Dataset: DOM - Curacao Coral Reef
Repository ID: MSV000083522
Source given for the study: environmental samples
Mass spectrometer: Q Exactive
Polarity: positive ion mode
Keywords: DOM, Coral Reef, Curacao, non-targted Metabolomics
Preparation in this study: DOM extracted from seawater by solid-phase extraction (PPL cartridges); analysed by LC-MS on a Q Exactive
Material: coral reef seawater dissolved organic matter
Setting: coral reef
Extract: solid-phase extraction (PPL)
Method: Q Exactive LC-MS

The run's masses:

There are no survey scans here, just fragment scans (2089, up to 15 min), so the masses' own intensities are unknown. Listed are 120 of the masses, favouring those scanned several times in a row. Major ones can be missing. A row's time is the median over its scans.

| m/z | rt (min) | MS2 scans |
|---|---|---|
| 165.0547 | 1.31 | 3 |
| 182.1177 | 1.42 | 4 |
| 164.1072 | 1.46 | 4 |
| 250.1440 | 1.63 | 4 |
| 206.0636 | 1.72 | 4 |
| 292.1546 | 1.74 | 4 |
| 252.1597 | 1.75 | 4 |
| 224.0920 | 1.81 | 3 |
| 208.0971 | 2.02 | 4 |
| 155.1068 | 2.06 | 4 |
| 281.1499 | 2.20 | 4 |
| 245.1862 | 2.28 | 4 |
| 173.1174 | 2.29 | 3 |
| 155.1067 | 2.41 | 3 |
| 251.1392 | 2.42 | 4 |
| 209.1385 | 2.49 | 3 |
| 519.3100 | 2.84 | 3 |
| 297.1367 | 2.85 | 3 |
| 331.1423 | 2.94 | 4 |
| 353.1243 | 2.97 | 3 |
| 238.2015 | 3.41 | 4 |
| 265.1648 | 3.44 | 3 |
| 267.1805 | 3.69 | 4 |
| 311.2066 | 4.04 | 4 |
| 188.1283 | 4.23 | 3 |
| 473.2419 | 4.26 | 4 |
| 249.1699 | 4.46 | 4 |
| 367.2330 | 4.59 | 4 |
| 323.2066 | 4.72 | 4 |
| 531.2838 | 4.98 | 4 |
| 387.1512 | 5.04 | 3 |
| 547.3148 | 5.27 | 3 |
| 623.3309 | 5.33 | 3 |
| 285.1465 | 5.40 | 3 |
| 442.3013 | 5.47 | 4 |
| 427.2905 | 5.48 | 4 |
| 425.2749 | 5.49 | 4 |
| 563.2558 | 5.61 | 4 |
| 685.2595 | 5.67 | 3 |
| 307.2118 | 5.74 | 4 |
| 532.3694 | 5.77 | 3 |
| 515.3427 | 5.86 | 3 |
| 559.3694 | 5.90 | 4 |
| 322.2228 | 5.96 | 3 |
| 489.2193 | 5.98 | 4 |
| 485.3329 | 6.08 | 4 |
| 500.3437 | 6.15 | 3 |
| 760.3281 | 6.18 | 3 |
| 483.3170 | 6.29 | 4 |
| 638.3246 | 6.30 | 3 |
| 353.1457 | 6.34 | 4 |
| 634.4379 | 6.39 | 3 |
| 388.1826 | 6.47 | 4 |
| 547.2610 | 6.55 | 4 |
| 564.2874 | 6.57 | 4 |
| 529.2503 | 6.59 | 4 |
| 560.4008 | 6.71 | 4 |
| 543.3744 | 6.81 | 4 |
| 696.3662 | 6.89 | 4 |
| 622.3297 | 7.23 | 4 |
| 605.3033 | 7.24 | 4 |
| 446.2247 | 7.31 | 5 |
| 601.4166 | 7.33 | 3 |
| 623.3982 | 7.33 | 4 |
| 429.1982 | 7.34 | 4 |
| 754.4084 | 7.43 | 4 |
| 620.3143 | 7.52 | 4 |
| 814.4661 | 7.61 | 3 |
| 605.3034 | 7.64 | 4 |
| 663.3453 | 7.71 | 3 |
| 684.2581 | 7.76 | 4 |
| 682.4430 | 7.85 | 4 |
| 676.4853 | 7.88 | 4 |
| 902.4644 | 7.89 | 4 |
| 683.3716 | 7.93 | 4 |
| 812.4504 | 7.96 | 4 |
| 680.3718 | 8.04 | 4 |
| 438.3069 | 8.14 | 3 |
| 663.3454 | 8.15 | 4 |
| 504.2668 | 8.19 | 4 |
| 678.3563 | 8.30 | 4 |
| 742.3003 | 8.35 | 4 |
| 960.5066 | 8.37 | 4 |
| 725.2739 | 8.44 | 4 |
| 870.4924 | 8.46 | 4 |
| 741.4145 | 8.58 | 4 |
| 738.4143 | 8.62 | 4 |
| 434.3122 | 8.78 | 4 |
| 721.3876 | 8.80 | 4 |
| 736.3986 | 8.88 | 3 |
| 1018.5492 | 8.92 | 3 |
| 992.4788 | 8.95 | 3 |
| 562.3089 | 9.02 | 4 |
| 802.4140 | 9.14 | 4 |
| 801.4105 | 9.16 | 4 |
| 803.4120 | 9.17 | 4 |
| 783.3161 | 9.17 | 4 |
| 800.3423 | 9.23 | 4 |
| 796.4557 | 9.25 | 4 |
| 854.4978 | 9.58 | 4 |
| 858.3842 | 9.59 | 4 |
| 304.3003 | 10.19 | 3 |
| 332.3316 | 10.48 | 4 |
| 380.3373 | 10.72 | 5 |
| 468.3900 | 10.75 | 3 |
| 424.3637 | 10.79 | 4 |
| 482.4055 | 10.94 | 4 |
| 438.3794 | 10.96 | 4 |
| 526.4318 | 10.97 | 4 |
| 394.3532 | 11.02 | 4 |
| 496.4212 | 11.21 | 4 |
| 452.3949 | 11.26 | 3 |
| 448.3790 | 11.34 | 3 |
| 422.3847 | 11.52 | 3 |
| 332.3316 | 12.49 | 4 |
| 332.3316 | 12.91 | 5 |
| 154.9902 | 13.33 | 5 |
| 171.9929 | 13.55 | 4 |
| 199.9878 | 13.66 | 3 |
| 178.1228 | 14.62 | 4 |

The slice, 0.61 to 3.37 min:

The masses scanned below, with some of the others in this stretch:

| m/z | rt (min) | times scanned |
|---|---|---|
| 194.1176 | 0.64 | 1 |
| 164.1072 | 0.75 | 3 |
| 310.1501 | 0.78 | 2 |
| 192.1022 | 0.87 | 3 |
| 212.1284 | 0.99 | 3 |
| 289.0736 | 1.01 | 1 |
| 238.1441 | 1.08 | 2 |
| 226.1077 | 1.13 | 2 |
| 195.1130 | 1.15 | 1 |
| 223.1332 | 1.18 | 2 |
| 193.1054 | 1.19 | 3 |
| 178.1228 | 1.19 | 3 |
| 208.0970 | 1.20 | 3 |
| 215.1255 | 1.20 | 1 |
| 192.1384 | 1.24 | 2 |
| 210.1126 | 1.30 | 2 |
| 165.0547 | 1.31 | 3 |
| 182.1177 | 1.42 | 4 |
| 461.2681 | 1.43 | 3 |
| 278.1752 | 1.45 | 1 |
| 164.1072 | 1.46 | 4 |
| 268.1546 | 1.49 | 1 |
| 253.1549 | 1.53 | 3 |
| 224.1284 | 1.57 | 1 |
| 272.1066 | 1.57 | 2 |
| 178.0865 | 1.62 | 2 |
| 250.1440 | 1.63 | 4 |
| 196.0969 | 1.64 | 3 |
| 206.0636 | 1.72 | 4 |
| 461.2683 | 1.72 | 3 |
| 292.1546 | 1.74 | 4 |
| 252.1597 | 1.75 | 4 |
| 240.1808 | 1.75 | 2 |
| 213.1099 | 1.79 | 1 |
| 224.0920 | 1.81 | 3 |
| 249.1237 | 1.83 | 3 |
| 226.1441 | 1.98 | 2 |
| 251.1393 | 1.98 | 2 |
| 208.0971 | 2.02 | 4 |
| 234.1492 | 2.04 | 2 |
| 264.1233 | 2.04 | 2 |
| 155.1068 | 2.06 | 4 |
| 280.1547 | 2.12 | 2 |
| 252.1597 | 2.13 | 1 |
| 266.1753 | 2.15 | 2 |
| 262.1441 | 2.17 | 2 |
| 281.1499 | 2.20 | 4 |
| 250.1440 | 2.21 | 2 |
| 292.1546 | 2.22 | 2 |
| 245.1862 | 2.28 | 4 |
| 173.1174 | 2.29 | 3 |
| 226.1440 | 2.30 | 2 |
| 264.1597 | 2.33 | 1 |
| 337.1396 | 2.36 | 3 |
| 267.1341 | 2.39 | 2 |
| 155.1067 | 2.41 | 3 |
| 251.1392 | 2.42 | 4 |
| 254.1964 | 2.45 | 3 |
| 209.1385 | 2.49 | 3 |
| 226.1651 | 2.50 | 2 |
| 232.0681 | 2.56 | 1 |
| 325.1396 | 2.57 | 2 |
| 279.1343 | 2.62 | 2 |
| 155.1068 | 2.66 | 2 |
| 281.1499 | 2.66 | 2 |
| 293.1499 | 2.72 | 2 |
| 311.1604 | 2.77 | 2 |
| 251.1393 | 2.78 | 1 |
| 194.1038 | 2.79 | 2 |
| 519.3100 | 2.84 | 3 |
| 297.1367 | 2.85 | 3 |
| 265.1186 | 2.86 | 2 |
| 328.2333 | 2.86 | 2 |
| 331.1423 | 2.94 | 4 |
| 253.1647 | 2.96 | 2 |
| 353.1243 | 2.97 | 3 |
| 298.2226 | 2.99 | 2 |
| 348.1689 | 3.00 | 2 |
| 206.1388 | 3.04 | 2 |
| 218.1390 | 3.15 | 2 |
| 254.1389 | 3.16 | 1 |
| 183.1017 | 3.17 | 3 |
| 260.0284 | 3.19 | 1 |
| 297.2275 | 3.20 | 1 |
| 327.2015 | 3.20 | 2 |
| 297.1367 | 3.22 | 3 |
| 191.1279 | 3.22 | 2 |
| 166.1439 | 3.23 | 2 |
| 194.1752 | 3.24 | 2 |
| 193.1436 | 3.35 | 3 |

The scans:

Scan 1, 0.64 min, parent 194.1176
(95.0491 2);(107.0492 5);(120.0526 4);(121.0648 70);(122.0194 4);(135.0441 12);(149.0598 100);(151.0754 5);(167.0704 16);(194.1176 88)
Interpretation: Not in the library, but it fragments like 4-Hydroxyamphetamine (CC(N)Cc1ccc(O)cc1) offset by +42.0106 = +C2H2O. (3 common, 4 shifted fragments) So [M+H]+ of C11H15NO2. Treat the relationship as a lead only.
Peaks: 194.1176 = C11H16NO2+ (precursor); 149.0598 = C9H9O2+ loss of C2H7N; 121.0648 = C8H9O+ loss of C3H7NO; 107.0492 = C7H7O+ loss of C4H9NO; 95.0491 = C6H7O+ loss of C5H9NO

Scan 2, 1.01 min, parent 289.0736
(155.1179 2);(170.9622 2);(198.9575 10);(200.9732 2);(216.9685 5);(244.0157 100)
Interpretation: Mass differences fit C2H7N to 244.0157. Candidate ion formulas, none certain: C15H14ClN2O2+, score 0.23.

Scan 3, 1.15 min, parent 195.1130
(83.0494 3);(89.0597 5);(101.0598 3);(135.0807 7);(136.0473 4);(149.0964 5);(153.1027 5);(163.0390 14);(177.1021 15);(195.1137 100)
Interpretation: C10H15N2O2+; most likely C10H14N2O2 as [M+H]+. No structure assigned.
Peaks: 195.1137 = C10H15N2O2+ (precursor); 177.1021 = C10H13N2O+ loss of H2O; 153.1027 = C8H13N2O+ loss of C2H2O; 135.0807 = C9H11O+ loss of CH4N2O; 101.0598 = C5H9O2+ loss of C5H6N2; 83.0494 = C5H7O+

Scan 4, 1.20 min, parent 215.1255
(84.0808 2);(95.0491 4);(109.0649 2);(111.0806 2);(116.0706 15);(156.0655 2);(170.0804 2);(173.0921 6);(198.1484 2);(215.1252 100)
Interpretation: By mass alone: 173.0921 C7H13N2O3+, 156.0655 C7H10NO3+, 84.0808 C5H10N+.

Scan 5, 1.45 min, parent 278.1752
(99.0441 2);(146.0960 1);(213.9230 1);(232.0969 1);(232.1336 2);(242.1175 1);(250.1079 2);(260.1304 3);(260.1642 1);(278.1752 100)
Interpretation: Ion formula probably C16H24NO3+.

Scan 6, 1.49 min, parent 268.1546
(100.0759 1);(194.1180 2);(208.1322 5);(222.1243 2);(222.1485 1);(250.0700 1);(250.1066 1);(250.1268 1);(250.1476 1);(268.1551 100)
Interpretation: The ion is C14H22NO4+.

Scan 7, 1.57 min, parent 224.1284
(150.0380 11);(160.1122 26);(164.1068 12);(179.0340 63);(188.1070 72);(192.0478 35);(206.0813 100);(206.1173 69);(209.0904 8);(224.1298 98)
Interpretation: Mass differences fit H2O to 206.1173, 2 H2O to 188.1070, C2H4O2 to 164.1068, CH2O2 + H2O to 160.1122. By mass alone: 164.1068 C10H14NO+, 160.1122 C11H14N+.

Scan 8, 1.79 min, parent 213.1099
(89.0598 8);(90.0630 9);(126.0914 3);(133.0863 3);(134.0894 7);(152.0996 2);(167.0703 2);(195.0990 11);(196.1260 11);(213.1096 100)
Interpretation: Mass differences fit H2O to 195.0990. By mass alone: 133.0863 C6H13O3+, 89.0598 C4H9O2+. Commonly read as 133.0863 (polyethylene glycol unit), 89.0598 (polyethylene glycol unit), though other structures fit.

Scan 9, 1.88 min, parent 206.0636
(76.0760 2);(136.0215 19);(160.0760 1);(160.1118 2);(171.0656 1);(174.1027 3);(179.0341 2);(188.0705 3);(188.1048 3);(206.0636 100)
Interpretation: By mass alone: 76.0760 C3H10NO+. Candidate ion formulas, none certain: C11H12NOS+, score 0.32.

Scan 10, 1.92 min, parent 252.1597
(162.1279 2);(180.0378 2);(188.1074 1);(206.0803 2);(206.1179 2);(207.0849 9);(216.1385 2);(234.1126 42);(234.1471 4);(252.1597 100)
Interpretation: The ion is C14H22NO3+. Another ion of the same compound would help confirm this.

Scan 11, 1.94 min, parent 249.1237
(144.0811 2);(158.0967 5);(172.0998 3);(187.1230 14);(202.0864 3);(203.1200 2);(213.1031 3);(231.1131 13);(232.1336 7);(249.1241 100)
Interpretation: C13H17N2O3+; most likely C13H16N2O3 as [M+H]+. No structure assigned.
Peaks: 249.1241 = C13H17N2O3+ (precursor); 231.1131 = C13H15N2O2+ loss of H2O; 213.1031 = C13H13N2O+ loss of 2 H2O; 202.0864 = C12H12NO2+ loss of CH5NO; 187.1230 = C12H15N2+ loss of CH2O3; 172.0998 = C11H12N2+•; 158.0967 = C11H12N+ loss of C2H5NO3; 144.0811 = C10H10N+

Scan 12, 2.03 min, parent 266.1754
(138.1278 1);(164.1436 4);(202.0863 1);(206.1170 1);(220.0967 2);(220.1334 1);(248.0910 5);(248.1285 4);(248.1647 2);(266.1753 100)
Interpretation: Ion formula probably C15H24NO3+.
Peaks: 266.1753 = C15H24NO3+ (precursor); 248.1647 = C15H22NO2+ loss of H2O; 220.1334 = C13H18NO2+ loss of C2H6O; 206.1170 = C12H16NO2+ loss of C3H8O; 164.1436 = C11H18N+; 138.1278 = C9H16N+

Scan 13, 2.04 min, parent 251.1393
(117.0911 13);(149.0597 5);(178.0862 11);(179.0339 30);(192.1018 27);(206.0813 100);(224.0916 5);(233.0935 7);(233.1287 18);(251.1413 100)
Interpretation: Mass differences fit H2O to 233.1287, C2H7N to 206.0813. By mass alone: 117.0911 C6H13O2+.

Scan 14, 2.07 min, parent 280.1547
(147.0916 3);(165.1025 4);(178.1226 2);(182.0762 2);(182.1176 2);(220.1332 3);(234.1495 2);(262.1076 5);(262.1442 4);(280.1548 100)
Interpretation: Ion formula probably C15H22NO4+.
Peaks: 280.1548 = C15H22NO4+ (precursor); 262.1442 = C15H20NO3+ loss of H2O; 234.1495 = C14H20NO2+ loss of CH2O2; 220.1332 = C13H18NO2+ loss of C2H4O2; 182.1176 = C10H16NO2+ loss of C5H6O2; 178.1226 = C11H16NO+

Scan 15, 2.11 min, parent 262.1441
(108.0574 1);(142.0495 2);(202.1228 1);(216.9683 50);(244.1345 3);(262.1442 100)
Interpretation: Ion formula probably C15H20NO3+. This scan alone may not settle the call.

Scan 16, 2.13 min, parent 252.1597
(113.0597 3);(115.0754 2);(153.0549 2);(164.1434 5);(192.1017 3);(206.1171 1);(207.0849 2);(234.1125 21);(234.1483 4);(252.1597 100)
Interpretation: Ion formula probably C14H22NO3+.

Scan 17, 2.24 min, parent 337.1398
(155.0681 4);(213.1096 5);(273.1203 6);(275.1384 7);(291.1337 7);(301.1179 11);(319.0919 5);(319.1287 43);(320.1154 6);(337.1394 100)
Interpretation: C16H21N2O6+; most likely C16H20N2O6 as [M+H]+. No structure assigned.
Peaks: 337.1394 = C16H21N2O6+ (precursor); 319.1287 = C16H19N2O5+ loss of H2O; 301.1179 = C16H17N2O4+ loss of 2 H2O; 291.1337 = C15H19N2O4+ loss of CH2O2; 275.1384 = C15H19N2O3+ loss of CH2O3; 273.1203 = C12H19NO6+•

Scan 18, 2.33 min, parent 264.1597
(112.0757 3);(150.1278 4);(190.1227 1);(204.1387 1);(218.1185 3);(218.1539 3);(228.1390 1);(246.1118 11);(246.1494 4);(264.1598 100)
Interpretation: Ion formula probably C15H22NO3+.
Peaks: 264.1598 = C15H22NO3+ (precursor); 246.1494 = C15H20NO2+ loss of H2O; 228.1390 = C15H18NO+ loss of 2 H2O; 218.1539 = C14H20NO+ loss of CH2O2; 218.1185 = C13H16NO2+ loss of C2H6O; 204.1387 = C13H18NO+ loss of C2H4O2; 190.1227 = C12H16NO+ loss of C3H6O2; 150.1278 = C10H16N+; 112.0757 = C6H10NO+

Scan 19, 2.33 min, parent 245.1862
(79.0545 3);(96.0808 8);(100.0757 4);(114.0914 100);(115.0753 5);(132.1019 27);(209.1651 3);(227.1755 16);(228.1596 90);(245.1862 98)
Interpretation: [M+H]+ of C12H24N2O3, probably N-(6-aminohexanoyl)-6-aminohexanoic acid, NCCCCCC(=O)NCCCCCC(=O)O. Likely class: Fatty Acyls.
Candidates for C12H24N2O3 [M+H]+, with the chance of each: 0.74 N-(6-aminohexanoyl)-6-aminohexanoic acid, NCCCCCC(=O)NCCCCCC(=O)O; 0.26 something else
Peaks: 245.1862 = C12H25N2O3+ (precursor); 228.1596 = C12H22NO3+ loss of NH3; 227.1755 = C12H23N2O2+ loss of H2O; 132.1019 = C6H14NO2+ from *NCCCCCC(=O)O; 115.0753 = C6H11O2+ from *CCCCCC(=O)O; 114.0914 = C6H12NO+ from *C(=O)CCCCCN; 100.0757 = C5H10NO+; 96.0808 = C6H10N+

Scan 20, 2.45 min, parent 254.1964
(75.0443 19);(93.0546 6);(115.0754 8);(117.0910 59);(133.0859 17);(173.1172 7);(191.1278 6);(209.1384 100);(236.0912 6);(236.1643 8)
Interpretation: C11H28NO5+; most likely C11H24O5 as [M+NH4]+. No structure assigned.
Peaks: 209.1384 = C9H21O5+ loss of C2H7N; 191.1278 = C9H19O4+; 173.1172 = C9H17O3+; 133.0859 = C6H13O3+; 117.0910 = C6H13O2+; 115.0754 = C6H11O2+; 93.0546 = C3H9O3+; 75.0443 = C3H7O2+

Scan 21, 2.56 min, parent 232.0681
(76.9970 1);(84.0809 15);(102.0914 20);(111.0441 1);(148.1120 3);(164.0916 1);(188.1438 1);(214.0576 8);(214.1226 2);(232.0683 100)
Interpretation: Mass differences fit H2O to 214.0576. By mass alone: 111.0441 C6H7O2+, 84.0809 C5H10N+. Commonly read as 84.0809 (lysine or pipecolate immonium), though other structures fit.

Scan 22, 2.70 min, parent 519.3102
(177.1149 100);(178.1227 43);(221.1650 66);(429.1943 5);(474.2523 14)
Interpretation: Mass differences fit C2H7N to 474.2523. Candidate ion formulas, none certain: C25H47N2O7S+, score 0.13.

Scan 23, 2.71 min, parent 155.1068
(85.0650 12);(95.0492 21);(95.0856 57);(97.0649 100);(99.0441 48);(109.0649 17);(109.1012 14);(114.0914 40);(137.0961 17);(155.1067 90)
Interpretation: C9H15O2+; most likely C9H14O2 as [M+H]+. No structure assigned.
Peaks: 155.1067 = C9H15O2+ (precursor); 137.0961 = C9H13O+ loss of H2O; 109.1012 = C8H13+ loss of CH2O2; 109.0649 = C7H9O+ loss of C2H6O; 99.0441 = C5H7O2+ loss of C4H8; 97.0649 = C6H9O+ loss of C3H6O; 95.0856 = C7H11+ loss of C2H4O2; 95.0492 = C6H7O+ loss of C3H8O; 85.0650 = C5H9O+ loss of C4H6O

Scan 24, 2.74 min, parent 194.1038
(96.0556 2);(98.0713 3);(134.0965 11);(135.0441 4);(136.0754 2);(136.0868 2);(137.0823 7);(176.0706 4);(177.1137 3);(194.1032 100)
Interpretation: Ion formula probably C8H12N5O+. This spectrum alone may not be enough to confirm it.

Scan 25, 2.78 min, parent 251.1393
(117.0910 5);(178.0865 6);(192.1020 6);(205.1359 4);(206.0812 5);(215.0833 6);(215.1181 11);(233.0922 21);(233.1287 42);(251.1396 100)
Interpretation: C13H19N2O3+; most likely C13H18N2O3 as [M+H]+. No structure assigned.
Peaks: 251.1396 = C13H19N2O3+ (precursor); 233.1287 = C13H17N2O2+ loss of H2O; 215.1181 = C13H15N2O+ loss of 2 H2O; 206.0812 = C11H12NO3+ loss of C2H7N; 192.1020 = C11H14NO2+ loss of C2H5NO; 178.0865 = C10H12NO2+ loss of C3H7NO; 117.0910 = C6H13O2+

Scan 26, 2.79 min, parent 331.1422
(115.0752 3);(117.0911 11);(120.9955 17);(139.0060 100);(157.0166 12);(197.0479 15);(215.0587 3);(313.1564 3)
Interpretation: C12H27O8S+; most likely C12H26O8S as [M+H]+. No structure assigned.
Candidates for C12H26O8S [M+H]+, with the chance of each: 0.06 CC(O)COC(C)COC(C)COCC(O)CS(=O)(=O)O (in silico); 0.06 CC(CO)OCC(C)OCC(C)OCC(O)CS(=O)(=O)O (in silico); 0.88 something else
Peaks: 197.0479 = C6H13O5S+; 157.0166 = C3H9O5S+; 139.0060 = C3H7O4S+; 120.9955 = C3H5O3S+; 117.0911 = C6H13O2+

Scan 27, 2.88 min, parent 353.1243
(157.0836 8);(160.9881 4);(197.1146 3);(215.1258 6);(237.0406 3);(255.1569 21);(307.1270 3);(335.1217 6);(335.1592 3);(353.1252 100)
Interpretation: Comes out with scan 26, and the two masses fit one molecule, C12H26O8S, as [M+H]+ there and [M+Na]+ here. So this ion is probably C12H26NaO8S+.
Peaks: 353.1252 = C12H26NaO8S+ (precursor); 255.1569 = C12H24NaO4+ loss of H2O4S; 237.0406 = C6H14NaO6S+; 215.1258 = C9H20NaO4+; 197.1146 = C9H18NaO3+; 160.9881 = C3H6NaO4S+; 157.0836 = C6H14NaO3+

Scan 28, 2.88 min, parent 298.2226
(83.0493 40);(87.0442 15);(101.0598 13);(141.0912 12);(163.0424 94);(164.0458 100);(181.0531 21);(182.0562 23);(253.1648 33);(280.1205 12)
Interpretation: Ion formula probably C13H32NO6+. This scan alone may not settle the call.

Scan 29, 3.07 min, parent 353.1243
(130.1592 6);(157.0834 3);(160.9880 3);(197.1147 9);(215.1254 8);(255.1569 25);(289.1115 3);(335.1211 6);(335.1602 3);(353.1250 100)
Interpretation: This mass peaks at the same time as that of scan 26, and together they fit one molecule, C12H26O8S, as [M+H]+ there and [M+Na]+ here. That would make the ion C12H26NaO8S+.
Peaks: 353.1250 = C12H26NaO8S+ (precursor); 255.1569 = C12H24NaO4+ loss of H2O4S; 215.1254 = C9H20NaO4+; 197.1147 = C9H18NaO3+; 160.9880 = C3H6NaO4S+; 157.0834 = C6H14NaO3+

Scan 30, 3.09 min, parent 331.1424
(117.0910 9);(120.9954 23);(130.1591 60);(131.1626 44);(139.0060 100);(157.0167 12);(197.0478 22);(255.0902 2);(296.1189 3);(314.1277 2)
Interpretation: Ion formula probably C12H27O8S+.
Candidates for C12H26O8S [M+H]+, with the chance of each: 0.13 bis[3-(2-methoxyethoxy)propyl] sulfate, COCCOCCCOS(=O)(=O)OCCCOCCOC; 0.05 CC(O)COC(C)COCC(C)OCC(C)OS(=O)(=O)O (in silico); 0.03 CC(CO)OCC(C)OCC(C)OCC(C)OS(=O)(=O)O (in silico); 0.79 something else
Peaks: 197.0478 = C6H13O5S+; 157.0167 = C3H9O5S+; 139.0060 = C3H7O4S+; 120.9954 = C3H5O3S+; 117.0910 = C6H13O2+

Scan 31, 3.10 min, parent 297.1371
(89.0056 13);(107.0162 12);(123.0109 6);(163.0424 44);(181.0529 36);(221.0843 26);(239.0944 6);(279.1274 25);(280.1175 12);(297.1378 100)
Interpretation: Mass differences fit H2O to 279.1274. Candidate ion formulas, none certain: C12H25O6S+, score 0.26; C15H22ClN2O2+, score 0.11.

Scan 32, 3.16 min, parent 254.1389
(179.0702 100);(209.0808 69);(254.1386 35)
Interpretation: The ion is C13H20NO4+.
Peaks: 254.1386 = C13H20NO4+ (precursor); 209.0808 = C11H13O4+ loss of C2H7N; 179.0702 = C10H11O3+ loss of C3H9NO

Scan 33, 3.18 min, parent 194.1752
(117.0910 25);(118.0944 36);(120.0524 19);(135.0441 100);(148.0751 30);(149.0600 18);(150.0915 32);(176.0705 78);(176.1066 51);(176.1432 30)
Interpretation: No confident match or formula.

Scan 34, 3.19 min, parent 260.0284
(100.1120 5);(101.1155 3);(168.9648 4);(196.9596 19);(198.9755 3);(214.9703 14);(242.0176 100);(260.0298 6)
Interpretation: C10H15BrNO2+; most likely C10H14BrNO2 as [M+H]+. No structure assigned. Likely class: Benzene and substituted derivatives.
Candidates for C10H14BrNO2 [M+H]+, with the chance of each: 0.14 CN(C)Cc1cc(Br)cc(CO)c1O (in silico); 0.86 something else
Peaks: 260.0298 = C10H15BrNO2+ (precursor); 242.0176 = C10H13BrNO+ loss of H2O; 214.9703 = C8H8BrO2+ loss of C2H7N; 196.9596 = C8H6BrO+; 100.1120 = C6H14N+

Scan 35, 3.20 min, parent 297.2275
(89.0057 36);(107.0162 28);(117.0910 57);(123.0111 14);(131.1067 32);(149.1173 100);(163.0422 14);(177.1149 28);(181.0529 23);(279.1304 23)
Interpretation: The ion is C14H33O6+.
Peaks: 149.1173 = C7H17O3+; 131.1067 = C7H15O2+; 117.0910 = C6H13O2+

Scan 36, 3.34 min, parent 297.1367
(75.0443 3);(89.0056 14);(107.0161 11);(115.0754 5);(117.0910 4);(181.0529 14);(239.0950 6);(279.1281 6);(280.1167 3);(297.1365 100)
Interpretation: Candidate ion formulas, none certain: C12H25O6S+, score 0.87. Top candidate: [M+H]+ of C12H24O6S. Under C12H25O6S+: assigned product ions: 239.0950 C9H19O5S+, 181.0529 C6H13O4S+, 117.0910 C6H13O2+, 115.0754 C6H11O2+, 107.0161 C3H7O2S+, 89.0056 C3H5OS+, 75.0443 C3H7O2+.

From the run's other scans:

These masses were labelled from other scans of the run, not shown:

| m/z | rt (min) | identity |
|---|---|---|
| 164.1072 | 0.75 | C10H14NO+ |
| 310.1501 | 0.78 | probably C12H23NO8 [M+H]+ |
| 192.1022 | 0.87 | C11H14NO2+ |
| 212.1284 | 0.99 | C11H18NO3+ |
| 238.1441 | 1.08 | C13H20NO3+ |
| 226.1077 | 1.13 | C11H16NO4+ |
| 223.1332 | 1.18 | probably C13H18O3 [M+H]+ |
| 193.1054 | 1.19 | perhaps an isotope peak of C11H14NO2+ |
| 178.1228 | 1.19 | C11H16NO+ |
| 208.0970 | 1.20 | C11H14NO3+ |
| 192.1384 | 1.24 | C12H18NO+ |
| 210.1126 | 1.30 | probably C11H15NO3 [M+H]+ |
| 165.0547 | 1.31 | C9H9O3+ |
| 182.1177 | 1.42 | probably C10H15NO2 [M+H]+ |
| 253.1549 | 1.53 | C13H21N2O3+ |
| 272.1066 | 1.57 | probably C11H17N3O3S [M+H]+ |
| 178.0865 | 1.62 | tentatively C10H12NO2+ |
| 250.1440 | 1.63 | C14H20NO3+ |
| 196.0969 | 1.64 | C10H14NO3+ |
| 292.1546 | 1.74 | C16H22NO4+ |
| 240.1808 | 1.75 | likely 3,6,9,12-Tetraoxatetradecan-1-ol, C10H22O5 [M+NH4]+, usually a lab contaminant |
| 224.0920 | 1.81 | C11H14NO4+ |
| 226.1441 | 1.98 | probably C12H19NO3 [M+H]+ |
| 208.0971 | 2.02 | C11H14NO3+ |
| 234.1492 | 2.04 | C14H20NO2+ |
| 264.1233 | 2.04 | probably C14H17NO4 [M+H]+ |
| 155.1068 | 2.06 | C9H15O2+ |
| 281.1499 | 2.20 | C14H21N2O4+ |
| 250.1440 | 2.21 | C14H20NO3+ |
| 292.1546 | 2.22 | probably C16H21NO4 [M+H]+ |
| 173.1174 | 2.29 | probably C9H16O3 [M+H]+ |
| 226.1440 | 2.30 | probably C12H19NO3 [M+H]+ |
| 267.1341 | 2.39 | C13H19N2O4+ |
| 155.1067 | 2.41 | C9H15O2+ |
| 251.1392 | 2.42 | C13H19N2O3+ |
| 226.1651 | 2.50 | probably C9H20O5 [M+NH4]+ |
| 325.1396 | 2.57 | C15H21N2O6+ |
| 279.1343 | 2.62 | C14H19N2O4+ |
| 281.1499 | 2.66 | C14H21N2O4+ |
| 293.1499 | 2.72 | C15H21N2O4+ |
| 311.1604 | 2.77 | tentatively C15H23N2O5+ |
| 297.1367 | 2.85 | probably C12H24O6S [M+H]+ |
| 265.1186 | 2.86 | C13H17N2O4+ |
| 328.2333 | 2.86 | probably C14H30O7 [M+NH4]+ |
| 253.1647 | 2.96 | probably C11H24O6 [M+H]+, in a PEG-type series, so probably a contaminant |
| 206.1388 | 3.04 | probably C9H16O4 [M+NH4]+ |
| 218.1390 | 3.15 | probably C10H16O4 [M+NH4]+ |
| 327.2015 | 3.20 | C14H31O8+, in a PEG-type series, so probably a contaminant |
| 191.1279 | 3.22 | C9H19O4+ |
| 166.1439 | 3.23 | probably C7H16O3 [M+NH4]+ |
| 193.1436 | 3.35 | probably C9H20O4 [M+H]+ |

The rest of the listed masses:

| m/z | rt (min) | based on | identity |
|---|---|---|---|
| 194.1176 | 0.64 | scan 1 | probably C11H15NO2 [M+H]+ |
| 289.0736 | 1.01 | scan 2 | not assigned |
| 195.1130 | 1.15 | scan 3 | probably C10H14N2O2 [M+H]+ |
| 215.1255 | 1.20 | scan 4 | not assigned |
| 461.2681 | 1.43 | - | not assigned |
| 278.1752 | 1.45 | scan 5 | tentatively C16H24NO3+ |
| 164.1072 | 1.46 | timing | probably [M+H-H2O]+ of the molecule that gives 182.1177 (C10H15NO2) |
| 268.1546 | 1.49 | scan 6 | probably C14H22NO4+ |
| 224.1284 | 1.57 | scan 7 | not assigned |
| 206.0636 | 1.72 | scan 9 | not assigned |
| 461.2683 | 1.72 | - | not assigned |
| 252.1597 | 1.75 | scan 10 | probably C14H22NO3+ |
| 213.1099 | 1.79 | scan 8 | not assigned |
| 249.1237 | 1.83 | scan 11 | probably C13H16N2O3 [M+H]+ |
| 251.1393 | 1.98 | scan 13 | not assigned |
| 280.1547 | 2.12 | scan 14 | tentatively C15H22NO4+ |
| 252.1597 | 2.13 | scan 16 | tentatively C14H22NO3+ |
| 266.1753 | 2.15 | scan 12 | tentatively C15H24NO3+ |
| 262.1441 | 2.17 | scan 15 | tentatively C15H20NO3+ |
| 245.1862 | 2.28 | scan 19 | likely N-(6-aminohexanoyl)-6-aminohexanoic acid, C12H24N2O3 [M+H]+, usually a lab contaminant |
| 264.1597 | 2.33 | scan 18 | tentatively C15H22NO3+ |
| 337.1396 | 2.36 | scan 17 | probably C16H20N2O6 [M+H]+ |
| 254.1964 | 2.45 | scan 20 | probably C11H24O5 [M+NH4]+ |
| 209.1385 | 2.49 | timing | probably [M+H]+ of the molecule that gives 226.1651 (C9H20O5) |
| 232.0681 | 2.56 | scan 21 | not assigned |
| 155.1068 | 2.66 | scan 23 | probably C9H14O2 [M+H]+ |
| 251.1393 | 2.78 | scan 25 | probably C13H18N2O3 [M+H]+ |
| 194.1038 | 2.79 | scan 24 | tentatively C8H12N5O+ |
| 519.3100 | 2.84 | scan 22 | not assigned |
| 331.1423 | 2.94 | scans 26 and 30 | probably C12H26O8S [M+H]+ |
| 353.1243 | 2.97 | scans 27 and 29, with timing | probably [M+Na]+ of the molecule that gives 331.1423 (C12H26O8S) |
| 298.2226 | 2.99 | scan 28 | tentatively C13H32NO6+ |
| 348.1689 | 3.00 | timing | probably [M+NH4]+ of the molecule that gives 331.1423 (C12H26O8S) |
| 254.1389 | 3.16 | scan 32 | C13H20NO4+ |
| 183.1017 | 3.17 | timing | probably [M+H-H2O]+ of the molecule that gives 218.1390 (C10H16O4) |
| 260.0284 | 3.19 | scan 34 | probably C10H14BrNO2 [M+H]+ |
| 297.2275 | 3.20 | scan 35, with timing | probably [2M+H]+ of the molecule that gives 166.1439 (C7H16O3) |
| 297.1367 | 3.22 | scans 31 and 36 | not assigned |
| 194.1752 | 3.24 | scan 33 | not assigned |

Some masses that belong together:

- At 1.42 min, 2 masses probably come from one molecule, C10H15NO2: 182.1177 [M+H]+ and 164.1072 [M+H-H2O]+.
- At 2.50 min, 2 masses probably come from one molecule, C9H20O5: 226.1651 [M+NH4]+ and 209.1385 [M+H]+.
- At 2.94 min, 3 masses probably come from one molecule, C12H26O8S: 331.1423 [M+H]+, 353.1243 [M+Na]+ and 348.1689 [M+NH4]+.
- At 3.15 min, 2 masses probably come from one molecule, C10H16O4: 218.1390 [M+NH4]+ and 183.1017 [M+H-H2O]+.
- At 3.23 min, 2 masses probably come from one molecule, C7H16O3: 166.1439 [M+NH4]+ and 297.2275 [2M+H]+.